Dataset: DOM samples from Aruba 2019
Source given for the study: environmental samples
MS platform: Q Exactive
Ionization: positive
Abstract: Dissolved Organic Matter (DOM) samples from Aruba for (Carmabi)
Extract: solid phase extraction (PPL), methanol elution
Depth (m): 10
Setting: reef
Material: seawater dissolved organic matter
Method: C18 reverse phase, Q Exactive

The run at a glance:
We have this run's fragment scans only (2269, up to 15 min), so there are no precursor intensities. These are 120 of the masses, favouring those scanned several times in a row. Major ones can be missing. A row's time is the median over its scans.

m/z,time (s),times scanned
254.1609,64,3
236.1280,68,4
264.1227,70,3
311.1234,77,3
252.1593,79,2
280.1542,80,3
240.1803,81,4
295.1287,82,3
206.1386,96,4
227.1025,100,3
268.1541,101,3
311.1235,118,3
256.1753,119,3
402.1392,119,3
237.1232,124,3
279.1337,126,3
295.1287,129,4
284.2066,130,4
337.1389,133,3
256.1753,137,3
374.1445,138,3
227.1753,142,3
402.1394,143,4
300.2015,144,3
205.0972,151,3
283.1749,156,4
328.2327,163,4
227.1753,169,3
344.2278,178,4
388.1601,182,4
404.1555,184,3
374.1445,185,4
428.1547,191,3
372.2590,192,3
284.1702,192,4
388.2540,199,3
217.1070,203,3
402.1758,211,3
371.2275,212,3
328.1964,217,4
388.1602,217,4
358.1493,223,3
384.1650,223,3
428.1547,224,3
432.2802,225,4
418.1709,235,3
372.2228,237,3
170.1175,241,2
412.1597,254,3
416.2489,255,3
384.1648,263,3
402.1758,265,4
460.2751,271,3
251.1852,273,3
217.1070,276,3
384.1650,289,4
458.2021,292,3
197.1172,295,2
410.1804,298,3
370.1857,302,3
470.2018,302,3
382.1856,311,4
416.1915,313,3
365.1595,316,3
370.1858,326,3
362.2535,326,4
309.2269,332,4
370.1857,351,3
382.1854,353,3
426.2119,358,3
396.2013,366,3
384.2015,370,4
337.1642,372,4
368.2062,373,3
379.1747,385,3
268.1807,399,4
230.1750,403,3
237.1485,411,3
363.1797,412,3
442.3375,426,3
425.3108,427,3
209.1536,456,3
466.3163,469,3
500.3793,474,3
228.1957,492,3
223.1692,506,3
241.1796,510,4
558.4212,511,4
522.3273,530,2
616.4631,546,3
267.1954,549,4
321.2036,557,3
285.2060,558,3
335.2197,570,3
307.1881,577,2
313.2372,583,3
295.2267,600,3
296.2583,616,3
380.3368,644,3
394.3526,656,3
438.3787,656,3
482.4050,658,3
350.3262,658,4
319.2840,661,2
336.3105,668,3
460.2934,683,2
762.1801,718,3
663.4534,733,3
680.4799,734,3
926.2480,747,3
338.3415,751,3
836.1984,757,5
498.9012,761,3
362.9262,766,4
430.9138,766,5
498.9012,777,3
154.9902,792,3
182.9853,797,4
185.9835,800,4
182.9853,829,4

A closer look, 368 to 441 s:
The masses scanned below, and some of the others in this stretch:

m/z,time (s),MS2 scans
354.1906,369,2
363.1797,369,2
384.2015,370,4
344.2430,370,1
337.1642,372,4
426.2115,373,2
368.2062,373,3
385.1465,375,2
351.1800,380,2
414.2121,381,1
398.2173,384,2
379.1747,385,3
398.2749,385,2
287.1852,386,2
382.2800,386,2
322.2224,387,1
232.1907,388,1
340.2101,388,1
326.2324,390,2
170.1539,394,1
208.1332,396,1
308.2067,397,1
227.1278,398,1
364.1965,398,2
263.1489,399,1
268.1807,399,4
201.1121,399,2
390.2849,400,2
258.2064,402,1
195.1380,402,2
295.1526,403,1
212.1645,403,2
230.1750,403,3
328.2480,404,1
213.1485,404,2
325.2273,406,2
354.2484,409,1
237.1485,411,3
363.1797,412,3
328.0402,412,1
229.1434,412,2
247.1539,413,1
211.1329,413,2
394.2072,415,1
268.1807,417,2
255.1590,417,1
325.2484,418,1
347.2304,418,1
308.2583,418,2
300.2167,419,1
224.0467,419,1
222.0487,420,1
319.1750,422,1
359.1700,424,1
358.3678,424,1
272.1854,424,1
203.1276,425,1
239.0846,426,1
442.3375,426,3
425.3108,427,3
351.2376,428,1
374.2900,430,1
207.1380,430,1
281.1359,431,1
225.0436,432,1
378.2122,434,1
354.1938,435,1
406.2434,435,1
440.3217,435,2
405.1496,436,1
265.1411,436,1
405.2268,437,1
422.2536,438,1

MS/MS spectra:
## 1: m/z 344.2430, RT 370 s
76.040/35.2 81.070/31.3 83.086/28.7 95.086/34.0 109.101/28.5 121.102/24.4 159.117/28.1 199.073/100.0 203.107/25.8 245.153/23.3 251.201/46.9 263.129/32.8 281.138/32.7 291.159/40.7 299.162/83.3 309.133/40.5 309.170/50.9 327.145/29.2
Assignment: The ion is C18H34NO5+. This ion alone may not settle the call.

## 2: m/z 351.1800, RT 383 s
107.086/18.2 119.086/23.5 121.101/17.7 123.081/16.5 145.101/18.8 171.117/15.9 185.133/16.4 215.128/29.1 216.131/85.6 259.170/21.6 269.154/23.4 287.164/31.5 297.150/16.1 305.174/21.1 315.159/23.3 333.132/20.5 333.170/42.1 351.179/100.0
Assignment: The ion is C19H27O6+.
Peak assignments: 351.179 C19H27O6+ precursor; 333.170 C19H25O5+ loss of H2O; 315.159 C19H23O4+ loss of 2 H2O; 305.174 C18H25O4+ loss of CH2O2; 297.150 C19H21O3+ loss of 3 H2O; 287.164 C18H23O3+ loss of CH2O2 + H2O; 269.154 C18H21O2+; 259.170 C17H23O2+ loss of C2H4O4; 215.128 C11H19O4+; 185.133 C14H17+; 171.117 C13H15+; 145.101 C11H13+; 123.081 C8H11O+; 121.101 C9H13+; 119.086 C9H11+; 107.086 C8H11+

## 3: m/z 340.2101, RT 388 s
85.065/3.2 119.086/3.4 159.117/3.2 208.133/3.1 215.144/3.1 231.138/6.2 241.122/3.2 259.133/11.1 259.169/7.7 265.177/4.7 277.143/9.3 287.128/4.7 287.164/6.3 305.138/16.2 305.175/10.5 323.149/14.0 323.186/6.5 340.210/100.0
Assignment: The ion is C16H31NNaO5+. This ion alone may not settle the call.

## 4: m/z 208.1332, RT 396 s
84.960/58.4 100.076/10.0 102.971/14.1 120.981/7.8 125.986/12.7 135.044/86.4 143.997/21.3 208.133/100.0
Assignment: The ion is C12H18NO2+.

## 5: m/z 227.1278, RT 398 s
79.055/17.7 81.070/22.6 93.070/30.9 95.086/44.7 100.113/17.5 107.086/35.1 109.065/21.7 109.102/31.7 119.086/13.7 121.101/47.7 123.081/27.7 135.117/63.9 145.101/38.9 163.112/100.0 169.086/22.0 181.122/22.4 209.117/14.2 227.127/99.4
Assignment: Ion C12H19O4+, likely [M+H]+ of C12H18O4; structure open.
Peak assignments: 227.127 C12H19O4+ precursor; 209.117 C12H17O3+ loss of H2O; 181.122 C11H17O2+ loss of CH2O2; 169.086 C9H13O3+ loss of C3H6O; 163.112 C11H15O+ loss of CH2O2 + H2O; 145.101 C11H13+; 135.117 C10H15+ loss of C2H4O4; 123.081 C8H11O+; 121.101 C9H13+; 119.086 C9H11+; 109.102 C8H13+; 109.065 C7H9O+; 107.086 C8H11+; 95.086 C7H11+; 93.070 C7H9+; 81.070 C6H9+; 79.055 C6H7+

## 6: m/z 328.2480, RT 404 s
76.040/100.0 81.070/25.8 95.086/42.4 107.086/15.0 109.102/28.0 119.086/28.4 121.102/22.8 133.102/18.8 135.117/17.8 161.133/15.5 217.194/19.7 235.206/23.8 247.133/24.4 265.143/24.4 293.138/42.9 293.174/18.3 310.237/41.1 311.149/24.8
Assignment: Ion C18H34NO4+, likely [M+H]+ of C18H33NO4; structure open. Class: Carboxylic acids and derivatives.
Peak assignments: 310.237 C18H32NO3+ loss of H2O; 235.206 C16H27O+ loss of C2H7NO3; 161.133 C12H17+; 135.117 C10H15+; 133.102 C10H13+; 121.102 C9H13+; 119.086 C9H11+; 109.102 C8H13+; 107.086 C8H11+; 95.086 C7H11+; 81.070 C6H9+; 76.040 C2H6NO2+

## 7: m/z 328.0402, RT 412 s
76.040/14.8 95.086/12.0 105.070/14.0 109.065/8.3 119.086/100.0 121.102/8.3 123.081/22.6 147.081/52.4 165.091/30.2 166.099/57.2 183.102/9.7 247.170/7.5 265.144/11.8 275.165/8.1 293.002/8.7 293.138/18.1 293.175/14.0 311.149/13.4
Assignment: By mass alone: 123.081 C8H11O+, 121.102 C9H13+, 119.086 C9H11+, 109.065 C7H9O+, 105.070 C8H9+, 95.086 C7H11+. Ranked ion formulas (unconfirmed): C14H15ClNO4S+, score 0.33.

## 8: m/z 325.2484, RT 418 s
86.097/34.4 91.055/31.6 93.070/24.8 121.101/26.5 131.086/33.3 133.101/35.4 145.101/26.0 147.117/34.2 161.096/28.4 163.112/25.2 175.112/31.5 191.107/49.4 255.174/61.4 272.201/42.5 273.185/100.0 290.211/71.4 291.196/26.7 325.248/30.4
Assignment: Ion C18H33N2O3+, likely [M+H]+ of C18H32N2O3; structure open. This scan alone may not settle the call.
Peak assignments: 325.248 C18H33N2O3+ precursor; 290.211 C18H28NO2+ loss of H2O + NH3; 272.201 C18H26NO+ loss of 2 H2O + NH3; 175.112 C12H15O+; 163.112 C11H15O+; 161.096 C11H13O+; 147.117 C11H15+; 145.101 C11H13+; 133.101 C10H13+; 131.086 C10H11+; 121.101 C9H13+; 93.070 C7H9+; 91.055 C7H7+; 86.097 C5H12N+

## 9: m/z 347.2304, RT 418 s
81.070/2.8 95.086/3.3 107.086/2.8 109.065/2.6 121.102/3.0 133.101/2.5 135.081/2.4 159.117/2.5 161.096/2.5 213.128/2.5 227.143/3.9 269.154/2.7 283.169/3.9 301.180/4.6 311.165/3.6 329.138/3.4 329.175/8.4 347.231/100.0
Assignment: Appears at about the same time as scan 8, and together they fit one molecule, C18H32N2O3, as [M+H]+ there and [M+Na]+ here. That would make the ion C18H32N2NaO3+.
Peak assignments: 347.231 C18H32N2NaO3+ precursor; 227.143 C16H19O+; 213.128 C15H17O+; 161.096 C11H13O+; 159.117 C12H15+; 135.081 C9H11O+; 133.101 C10H13+; 121.102 C9H13+; 109.065 C7H9O+; 107.086 C8H11+; 95.086 C7H11+; 81.070 C6H9+

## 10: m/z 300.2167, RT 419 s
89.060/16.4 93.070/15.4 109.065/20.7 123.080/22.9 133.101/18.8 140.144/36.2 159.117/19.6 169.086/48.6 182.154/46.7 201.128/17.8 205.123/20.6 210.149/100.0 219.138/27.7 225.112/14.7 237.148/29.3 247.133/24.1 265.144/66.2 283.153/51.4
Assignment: Ion formula probably C16H30NO4+.
Peak assignments: 219.138 C14H19O2+; 210.149 C12H20NO2+ loss of C4H10O2; 205.123 C13H17O2+; 201.128 C14H17O+; 182.154 C11H20NO+; 169.086 C9H13O3+; 159.117 C12H15+; 133.101 C10H13+; 123.080 C8H11O+; 109.065 C7H9O+; 93.070 C7H9+

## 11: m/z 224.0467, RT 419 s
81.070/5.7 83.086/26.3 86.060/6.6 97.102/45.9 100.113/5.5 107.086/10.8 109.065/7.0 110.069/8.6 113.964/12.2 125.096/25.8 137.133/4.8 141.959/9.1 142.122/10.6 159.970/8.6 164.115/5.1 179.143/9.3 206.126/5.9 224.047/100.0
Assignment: By mass alone: 109.065 C7H9O+, 107.086 C8H11+, 86.060 C4H8NO+, 81.070 C6H9+.

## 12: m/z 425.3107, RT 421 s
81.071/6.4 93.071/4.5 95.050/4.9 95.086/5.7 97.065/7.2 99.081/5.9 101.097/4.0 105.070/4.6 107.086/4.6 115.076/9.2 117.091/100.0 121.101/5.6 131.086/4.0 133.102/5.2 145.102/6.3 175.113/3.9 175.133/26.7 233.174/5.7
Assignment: [M+H]+ of C21H44O8; probably PPG (7), CC(O)COC(C)COC(C)COC(C)COC(C)COC(C)COC(C)CO or a near isomer. Class: Organooxygen compounds.
Structure candidates for C21H44O8 [M+H]+, most likely first: PPG (7), CC(O)COC(C)COC(C)COC(C)COC(C)COC(C)COC(C)CO (0.29); CC(O)COCC(C)OCC(C)OCC(C)OCC(C)OCC(C)OCC(C)O (0.05); OCCCOCCCOCCCOCCCOCCCOCCCOCCCO (0.04); something else (0.62)
Peak assignments: 233.174 C12H25O4+; 175.133 C9H19O3+; 145.102 C11H13+; 133.102 C10H13+; 121.101 C9H13+; 117.091 C6H13O2+; 115.076 C6H11O2+; 107.086 C8H11+; 105.070 C8H9+; 99.081 C6H11O+; 97.065 C6H9O+; 95.086 C7H11+; 95.050 C6H7O+; 93.071 C7H9+; 81.071 C6H9+

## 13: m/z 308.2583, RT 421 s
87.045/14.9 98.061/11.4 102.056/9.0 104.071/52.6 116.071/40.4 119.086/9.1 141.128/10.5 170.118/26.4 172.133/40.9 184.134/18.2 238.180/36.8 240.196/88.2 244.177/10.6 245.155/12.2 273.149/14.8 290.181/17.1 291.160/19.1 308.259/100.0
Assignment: Ion formula probably C19H34NO2+.
Peak assignments: 308.259 C19H34NO2+ precursor; 240.196 C14H26NO2+ loss of C5H8; 238.180 C14H24NO2+ loss of C5H10; 184.134 C10H18NO2+; 172.133 C9H18NO2+; 170.118 C9H16NO2+; 141.128 C9H17O+; 119.086 C9H11+; 116.071 C5H10NO2+; 104.071 C4H10NO2+; 102.056 C4H8NO2+; 98.061 C5H8NO+; 87.045 C4H7O2+

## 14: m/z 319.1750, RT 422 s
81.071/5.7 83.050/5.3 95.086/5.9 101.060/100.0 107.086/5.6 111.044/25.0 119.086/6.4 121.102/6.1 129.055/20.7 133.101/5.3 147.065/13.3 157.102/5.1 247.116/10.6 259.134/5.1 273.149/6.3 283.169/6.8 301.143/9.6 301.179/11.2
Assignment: Ion C15H27O7+, likely [M+H]+ of C15H26O7; structure open.
Structure candidates for C15H26O7 [M+H]+, most likely first: 5-[6-(4-hydroxybutoxy)-6-oxohexanoyl]oxypentanoic acid, O=C(O)CCCCOC(=O)CCCCC(=O)OCCCCO (0.14); something else (0.86)
Peak assignments: 157.102 C12H13+; 147.065 C6H11O4+; 133.101 C10H13+; 129.055 C6H9O3+; 121.102 C9H13+; 119.086 C9H11+; 111.044 C6H7O2+; 107.086 C8H11+; 101.060 C5H9O2+; 95.086 C7H11+; 83.050 C5H7O+; 81.071 C6H9+

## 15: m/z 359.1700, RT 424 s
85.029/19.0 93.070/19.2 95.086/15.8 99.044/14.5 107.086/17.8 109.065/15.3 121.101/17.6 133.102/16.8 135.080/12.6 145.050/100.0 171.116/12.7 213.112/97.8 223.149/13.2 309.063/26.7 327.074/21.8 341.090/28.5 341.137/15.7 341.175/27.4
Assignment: Ion formula probably C17H27O8+.
Peak assignments: 213.112 C11H17O4+; 171.116 C13H15+; 145.050 C6H9O4+; 135.080 C9H11O+; 133.102 C10H13+; 121.101 C9H13+; 109.065 C7H9O+; 107.086 C8H11+; 99.044 C5H7O2+; 95.086 C7H11+; 93.070 C7H9+; 85.029 C4H5O2+

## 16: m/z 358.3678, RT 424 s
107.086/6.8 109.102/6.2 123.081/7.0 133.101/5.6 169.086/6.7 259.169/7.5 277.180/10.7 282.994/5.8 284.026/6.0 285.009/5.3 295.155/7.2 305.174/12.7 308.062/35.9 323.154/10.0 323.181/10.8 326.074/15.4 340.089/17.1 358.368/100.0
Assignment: Ion formula probably C22H48NO2+. This spectrum alone may not be enough to confirm it.

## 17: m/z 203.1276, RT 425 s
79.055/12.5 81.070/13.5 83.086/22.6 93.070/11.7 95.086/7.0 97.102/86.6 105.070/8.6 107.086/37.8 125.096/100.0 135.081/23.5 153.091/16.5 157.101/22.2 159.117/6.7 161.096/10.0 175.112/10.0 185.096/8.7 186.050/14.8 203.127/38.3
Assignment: Tentatively COC(=O)CCCCCCCC(=O)O (C10H18O4, [M+H]+).
Structure candidates for C10H18O4 [M+H]+, most likely first: COC(=O)CCCCCCCC(=O)O (0.62); Sebacic acid, O=C(O)CCCCCCCCC(=O)O (0.09); something else (0.29)
Peak assignments: 203.127 C10H19O4+ precursor; 153.091 C9H13O2+; 135.081 C9H11O+; 125.096 C8H13O+ loss of C2H6O3; 107.086 C8H11+; 105.070 C8H9+; 97.102 C7H13+; 95.086 C7H11+; 93.070 C7H9+; 83.086 C6H11+; 81.070 C6H9+; 79.055 C6H7+

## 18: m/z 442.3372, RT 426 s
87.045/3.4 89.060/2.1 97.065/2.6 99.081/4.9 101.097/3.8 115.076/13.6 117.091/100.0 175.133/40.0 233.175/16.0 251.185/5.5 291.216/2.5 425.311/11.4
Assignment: Comes out with scan 12, and together they fit one molecule, C21H44O8, as [M+H]+ there and [M+NH4]+ here. [M+NH4]+ of C21H44O8, probably PPG (7), CC(O)COC(C)COC(C)COC(C)COC(C)COC(C)COC(C)CO. Class: Organooxygen compounds.
Structure candidates for C21H44O8 [M+NH4]+, most likely first: PPG (7), CC(O)COC(C)COC(C)COC(C)COC(C)COC(C)COC(C)CO (0.76); CC(O)COCC(C)OCC(C)OCC(C)OCC(C)OCC(C)OCC(C)O (0.04); something else (0.20)
Peak assignments: 425.311 C21H45O8+ loss of NH3; 251.185 C12H27O5+; 233.175 C12H25O4+; 175.133 C9H19O3+; 117.091 C6H13O2+; 115.076 C6H11O2+; 99.081 C6H11O+

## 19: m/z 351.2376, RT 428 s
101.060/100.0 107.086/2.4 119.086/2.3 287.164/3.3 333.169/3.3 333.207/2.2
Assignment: Ion formula probably C17H35O7+. This spectrum alone may not be enough to confirm it.
Peak assignments: 101.060 C5H9O2+

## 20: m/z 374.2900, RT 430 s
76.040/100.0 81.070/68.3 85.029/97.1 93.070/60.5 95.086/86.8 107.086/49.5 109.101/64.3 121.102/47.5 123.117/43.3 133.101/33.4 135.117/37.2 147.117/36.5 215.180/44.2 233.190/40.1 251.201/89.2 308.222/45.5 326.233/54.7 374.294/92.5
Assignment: Ion formula probably C20H40NO5+.
Peak assignments: 374.294 C20H40NO5+ precursor; 326.233 C18H32NO4+; 308.222 C18H30NO3+; 147.117 C11H15+; 135.117 C10H15+; 133.101 C10H13+; 123.117 C9H15+; 121.102 C9H13+; 109.101 C8H13+; 107.086 C8H11+; 95.086 C7H11+; 93.070 C7H9+; 85.029 C4H5O2+; 81.070 C6H9+; 76.040 C2H6NO2+

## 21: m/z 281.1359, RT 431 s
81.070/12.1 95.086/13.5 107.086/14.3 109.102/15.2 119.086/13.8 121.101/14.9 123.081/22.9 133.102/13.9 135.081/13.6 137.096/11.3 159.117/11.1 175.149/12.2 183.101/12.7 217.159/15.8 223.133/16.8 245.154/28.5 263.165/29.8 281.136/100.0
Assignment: The ion is C13H22NaO5+. This ion alone may not settle the call.
Peak assignments: 281.136 C13H22NaO5+ precursor; 223.133 C13H19O3+; 183.101 C10H15O3+ loss of C3H7NaO2; 159.117 C12H15+; 137.096 C9H13O+; 135.081 C9H11O+; 133.102 C10H13+; 123.081 C8H11O+; 121.101 C9H13+; 119.086 C9H11+; 109.102 C8H13+; 107.086 C8H11+; 95.086 C7H11+; 81.070 C6H9+

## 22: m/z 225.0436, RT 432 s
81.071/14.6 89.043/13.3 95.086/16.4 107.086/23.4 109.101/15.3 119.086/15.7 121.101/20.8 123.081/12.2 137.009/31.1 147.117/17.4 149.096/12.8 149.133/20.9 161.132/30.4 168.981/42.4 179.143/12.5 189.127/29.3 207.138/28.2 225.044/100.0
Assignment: Precursor loses C4H8 to 168.981. By mass alone: 81.071 C6H9+.

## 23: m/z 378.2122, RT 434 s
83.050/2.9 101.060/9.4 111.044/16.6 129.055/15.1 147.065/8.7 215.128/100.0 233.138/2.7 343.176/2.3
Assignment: Ion C17H32NO8+, likely [M+NH4]+ of C17H28O8; structure open. Class: Carboxylic acids and derivatives.
Peak assignments: 215.128 C11H19O4+; 147.065 C6H11O4+; 129.055 C6H9O3+; 111.044 C6H7O2+; 101.060 C5H9O2+

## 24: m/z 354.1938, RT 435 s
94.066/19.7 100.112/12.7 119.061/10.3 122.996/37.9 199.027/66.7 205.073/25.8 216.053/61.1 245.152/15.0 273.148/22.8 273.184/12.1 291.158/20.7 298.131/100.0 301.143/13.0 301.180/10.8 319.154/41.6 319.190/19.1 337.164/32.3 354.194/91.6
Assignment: Precursor loses C4H8 to 298.131. By mass alone: 119.061 C7H7N2+, 100.112 C6H14N+, 94.066 C6H8N+.

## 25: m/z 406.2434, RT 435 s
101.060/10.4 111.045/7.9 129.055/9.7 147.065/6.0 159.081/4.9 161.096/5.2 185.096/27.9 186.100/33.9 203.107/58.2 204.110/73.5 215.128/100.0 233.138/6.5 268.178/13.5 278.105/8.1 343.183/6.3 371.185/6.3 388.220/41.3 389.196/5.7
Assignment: Ion formula probably C19H36NO8+.
Peak assignments: 233.138 C11H21O5+; 215.128 C11H19O4+; 203.107 C13H15O2+; 185.096 C13H13O+; 161.096 C11H13O+; 159.081 C11H11O+; 147.065 C6H11O4+; 129.055 C6H9O3+; 111.045 C6H7O2+; 101.060 C5H9O2+

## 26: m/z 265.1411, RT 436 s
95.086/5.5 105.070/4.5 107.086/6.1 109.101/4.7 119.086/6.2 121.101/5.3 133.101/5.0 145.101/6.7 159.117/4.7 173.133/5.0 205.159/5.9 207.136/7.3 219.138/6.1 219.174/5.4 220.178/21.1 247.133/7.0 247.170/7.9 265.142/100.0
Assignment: Ion C13H22NaO4+, likely [M+Na]+ of C13H22O4; structure open. This ion alone may not settle the call.
Peak assignments: 265.142 C13H22NaO4+ precursor; 207.136 C11H20NaO2+ loss of C2H2O2; 173.133 C13H17+; 159.117 C12H15+; 145.101 C11H13+; 133.101 C10H13+; 121.101 C9H13+; 119.086 C9H11+; 109.101 C8H13+; 107.086 C8H11+; 105.070 C8H9+; 95.086 C7H11+

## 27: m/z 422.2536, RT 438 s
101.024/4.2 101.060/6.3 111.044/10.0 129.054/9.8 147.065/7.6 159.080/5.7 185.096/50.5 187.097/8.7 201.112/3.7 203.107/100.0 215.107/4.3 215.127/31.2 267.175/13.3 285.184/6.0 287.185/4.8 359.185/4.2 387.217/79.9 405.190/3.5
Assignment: Ion C23H36NO6+, likely [M+NH4]+ of C23H32O6; structure open.
Peak assignments: 387.217 C23H31O5+ loss of H2O + NH3; 359.185 C21H27O5+; 287.185 C15H27O5+; 215.107 C14H15O2+; 203.107 C13H15O2+; 187.097 C9H15O4+; 185.096 C13H13O+; 159.080 C11H11O+; 147.065 C6H11O4+; 129.054 C6H9O3+; 111.044 C6H7O2+; 101.060 C5H9O2+; 101.024 C4H5O3+

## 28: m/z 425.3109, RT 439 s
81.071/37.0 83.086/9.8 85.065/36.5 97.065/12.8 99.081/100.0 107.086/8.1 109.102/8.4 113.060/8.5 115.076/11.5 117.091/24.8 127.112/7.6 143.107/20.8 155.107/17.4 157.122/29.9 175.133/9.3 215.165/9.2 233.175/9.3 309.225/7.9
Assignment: Ion C21H45O8+, likely [M+H]+ of C21H44O8; structure open.
Peak assignments: 233.175 C12H25O4+; 215.165 C12H23O3+; 175.133 C9H19O3+; 157.122 C9H17O2+; 155.107 C9H15O2+; 143.107 C8H15O2+; 127.112 C8H15O+; 117.091 C6H13O2+; 115.076 C6H11O2+; 113.060 C6H9O2+; 109.102 C8H13+; 107.086 C8H11+; 99.081 C6H11O+; 97.065 C6H9O+; 85.065 C5H9O+; 83.086 C6H11+; 81.071 C6H9+

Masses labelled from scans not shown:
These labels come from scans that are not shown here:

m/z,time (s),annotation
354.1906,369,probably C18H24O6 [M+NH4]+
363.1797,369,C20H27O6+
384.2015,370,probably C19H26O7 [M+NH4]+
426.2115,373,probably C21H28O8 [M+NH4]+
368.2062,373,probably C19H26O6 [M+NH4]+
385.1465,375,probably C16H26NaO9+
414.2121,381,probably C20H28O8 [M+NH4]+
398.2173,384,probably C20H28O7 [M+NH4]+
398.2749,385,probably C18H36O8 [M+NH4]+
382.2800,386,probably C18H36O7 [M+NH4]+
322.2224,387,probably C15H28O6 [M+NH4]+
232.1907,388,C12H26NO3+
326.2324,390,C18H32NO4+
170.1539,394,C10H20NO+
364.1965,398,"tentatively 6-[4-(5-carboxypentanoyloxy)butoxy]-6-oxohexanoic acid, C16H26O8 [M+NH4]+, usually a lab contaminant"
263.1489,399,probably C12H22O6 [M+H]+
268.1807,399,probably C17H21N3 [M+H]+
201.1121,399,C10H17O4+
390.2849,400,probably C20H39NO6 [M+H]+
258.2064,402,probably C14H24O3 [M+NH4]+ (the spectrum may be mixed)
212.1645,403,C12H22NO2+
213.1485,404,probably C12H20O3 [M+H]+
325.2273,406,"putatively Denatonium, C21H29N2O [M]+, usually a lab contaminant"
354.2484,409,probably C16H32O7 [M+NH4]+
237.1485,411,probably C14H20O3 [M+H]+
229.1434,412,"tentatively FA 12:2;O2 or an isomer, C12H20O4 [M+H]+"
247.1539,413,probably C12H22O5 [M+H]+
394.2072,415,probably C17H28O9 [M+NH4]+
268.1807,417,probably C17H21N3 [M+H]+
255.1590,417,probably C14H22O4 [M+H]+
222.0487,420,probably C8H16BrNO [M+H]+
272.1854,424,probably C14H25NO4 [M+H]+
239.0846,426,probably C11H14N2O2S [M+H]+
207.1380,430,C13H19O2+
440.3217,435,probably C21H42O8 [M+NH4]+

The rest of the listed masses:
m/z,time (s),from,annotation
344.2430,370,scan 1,probably C18H34NO5+
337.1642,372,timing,probably [M+H]+ of the molecule that gives 354.1906 (C18H24O6)
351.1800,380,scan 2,C19H27O6+
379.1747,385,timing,probably [M+H-H2O]+ of the molecule that gives 414.2121 (C20H28O8)
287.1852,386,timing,probably [M+H-H2O]+ of the molecule that gives 322.2224 (C15H28O6)
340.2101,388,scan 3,probably C16H31NNaO5+
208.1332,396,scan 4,probably C12H18NO2+
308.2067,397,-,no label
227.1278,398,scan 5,probably C12H18O4 [M+H]+
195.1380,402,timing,probably [M+H-H2O]+ of the molecule that gives 213.1485 (C12H20O3)
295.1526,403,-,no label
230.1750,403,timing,probably [M+NH4]+ of the molecule that gives 213.1485 (C12H20O3)
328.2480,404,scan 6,probably C18H33NO4 [M+H]+
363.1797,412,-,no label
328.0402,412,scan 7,no label
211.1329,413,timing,probably [M+H-H2O]+ of the molecule that gives 229.1434 (tentatively FA 12:2;O2 or an isomer)
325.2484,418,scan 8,probably C18H32N2O3 [M+H]+
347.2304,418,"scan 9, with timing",probably [M+Na]+ of the molecule that gives 325.2484 (C18H32N2O3)
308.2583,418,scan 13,tentatively C19H34NO2+
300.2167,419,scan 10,tentatively C16H30NO4+
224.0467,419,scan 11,no label
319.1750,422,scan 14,probably C15H26O7 [M+H]+
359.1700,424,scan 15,tentatively C17H27O8+
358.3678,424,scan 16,tentatively C22H48NO2+
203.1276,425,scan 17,"tentatively COC(=O)CCCCCCCC(=O)O, C10H18O4 [M+H]+"
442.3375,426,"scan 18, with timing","probably [M+NH4]+ of the molecule that gives 425.3108 (likely PPG (7) or an isomer), usually a lab contaminant"
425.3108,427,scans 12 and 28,"likely PPG (7) or an isomer, C21H44O8 [M+H]+, usually a lab contaminant"
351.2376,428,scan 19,tentatively C17H35O7+
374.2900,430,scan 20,tentatively C20H40NO5+
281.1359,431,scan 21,probably C13H22NaO5+
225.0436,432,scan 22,no label
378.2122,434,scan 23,probably C17H28O8 [M+NH4]+
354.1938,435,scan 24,no label
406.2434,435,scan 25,tentatively C19H36NO8+
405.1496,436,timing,probably [M+2Na-H]+ of the molecule that gives 378.2122 (C17H28O8)
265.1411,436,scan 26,probably C13H22O4 [M+Na]+
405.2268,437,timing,probably [M+H]+ of the molecule that gives 422.2536 (C23H32O6)
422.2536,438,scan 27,probably C23H32O6 [M+NH4]+

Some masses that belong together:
- At 369 s, 2 masses probably come from one molecule, C18H24O6: 354.1906 [M+NH4]+ and 337.1642 [M+H]+.
- At 381 s, 2 masses probably come from one molecule, C20H28O8: 414.2121 [M+NH4]+ and 379.1747 [M+H-H2O]+.
- At 387 s, 2 masses probably come from one molecule, C15H28O6: 322.2224 [M+NH4]+ and 287.1852 [M+H-H2O]+.
- At 404 s, 3 masses probably come from one molecule, C12H20O3: 213.1485 [M+H]+, 230.1750 [M+NH4]+ and 195.1380 [M+H-H2O]+.
- At 412 s, 2 masses probably come from one molecule, tentatively FA 12:2;O2 or an isomer (C12H20O4): 229.1434 [M+H]+ and 211.1329 [M+H-H2O]+.
- At 418 s, 2 masses probably come from one molecule, C18H32N2O3: 325.2484 [M+H]+ and 347.2304 [M+Na]+.
- At 427 s, 2 masses probably come from one molecule, likely PPG (7) or an isomer (C21H44O8), usually a lab contaminant: 425.3108 [M+H]+ and 442.3375 [M+NH4]+.
- At 434 s, 2 masses probably come from one molecule, C17H28O8: 378.2122 [M+NH4]+ and 405.1496 [M+2Na-H]+.
- At 438 s, 2 masses probably come from one molecule, C23H32O6: 422.2536 [M+NH4]+ and 405.2268 [M+H]+.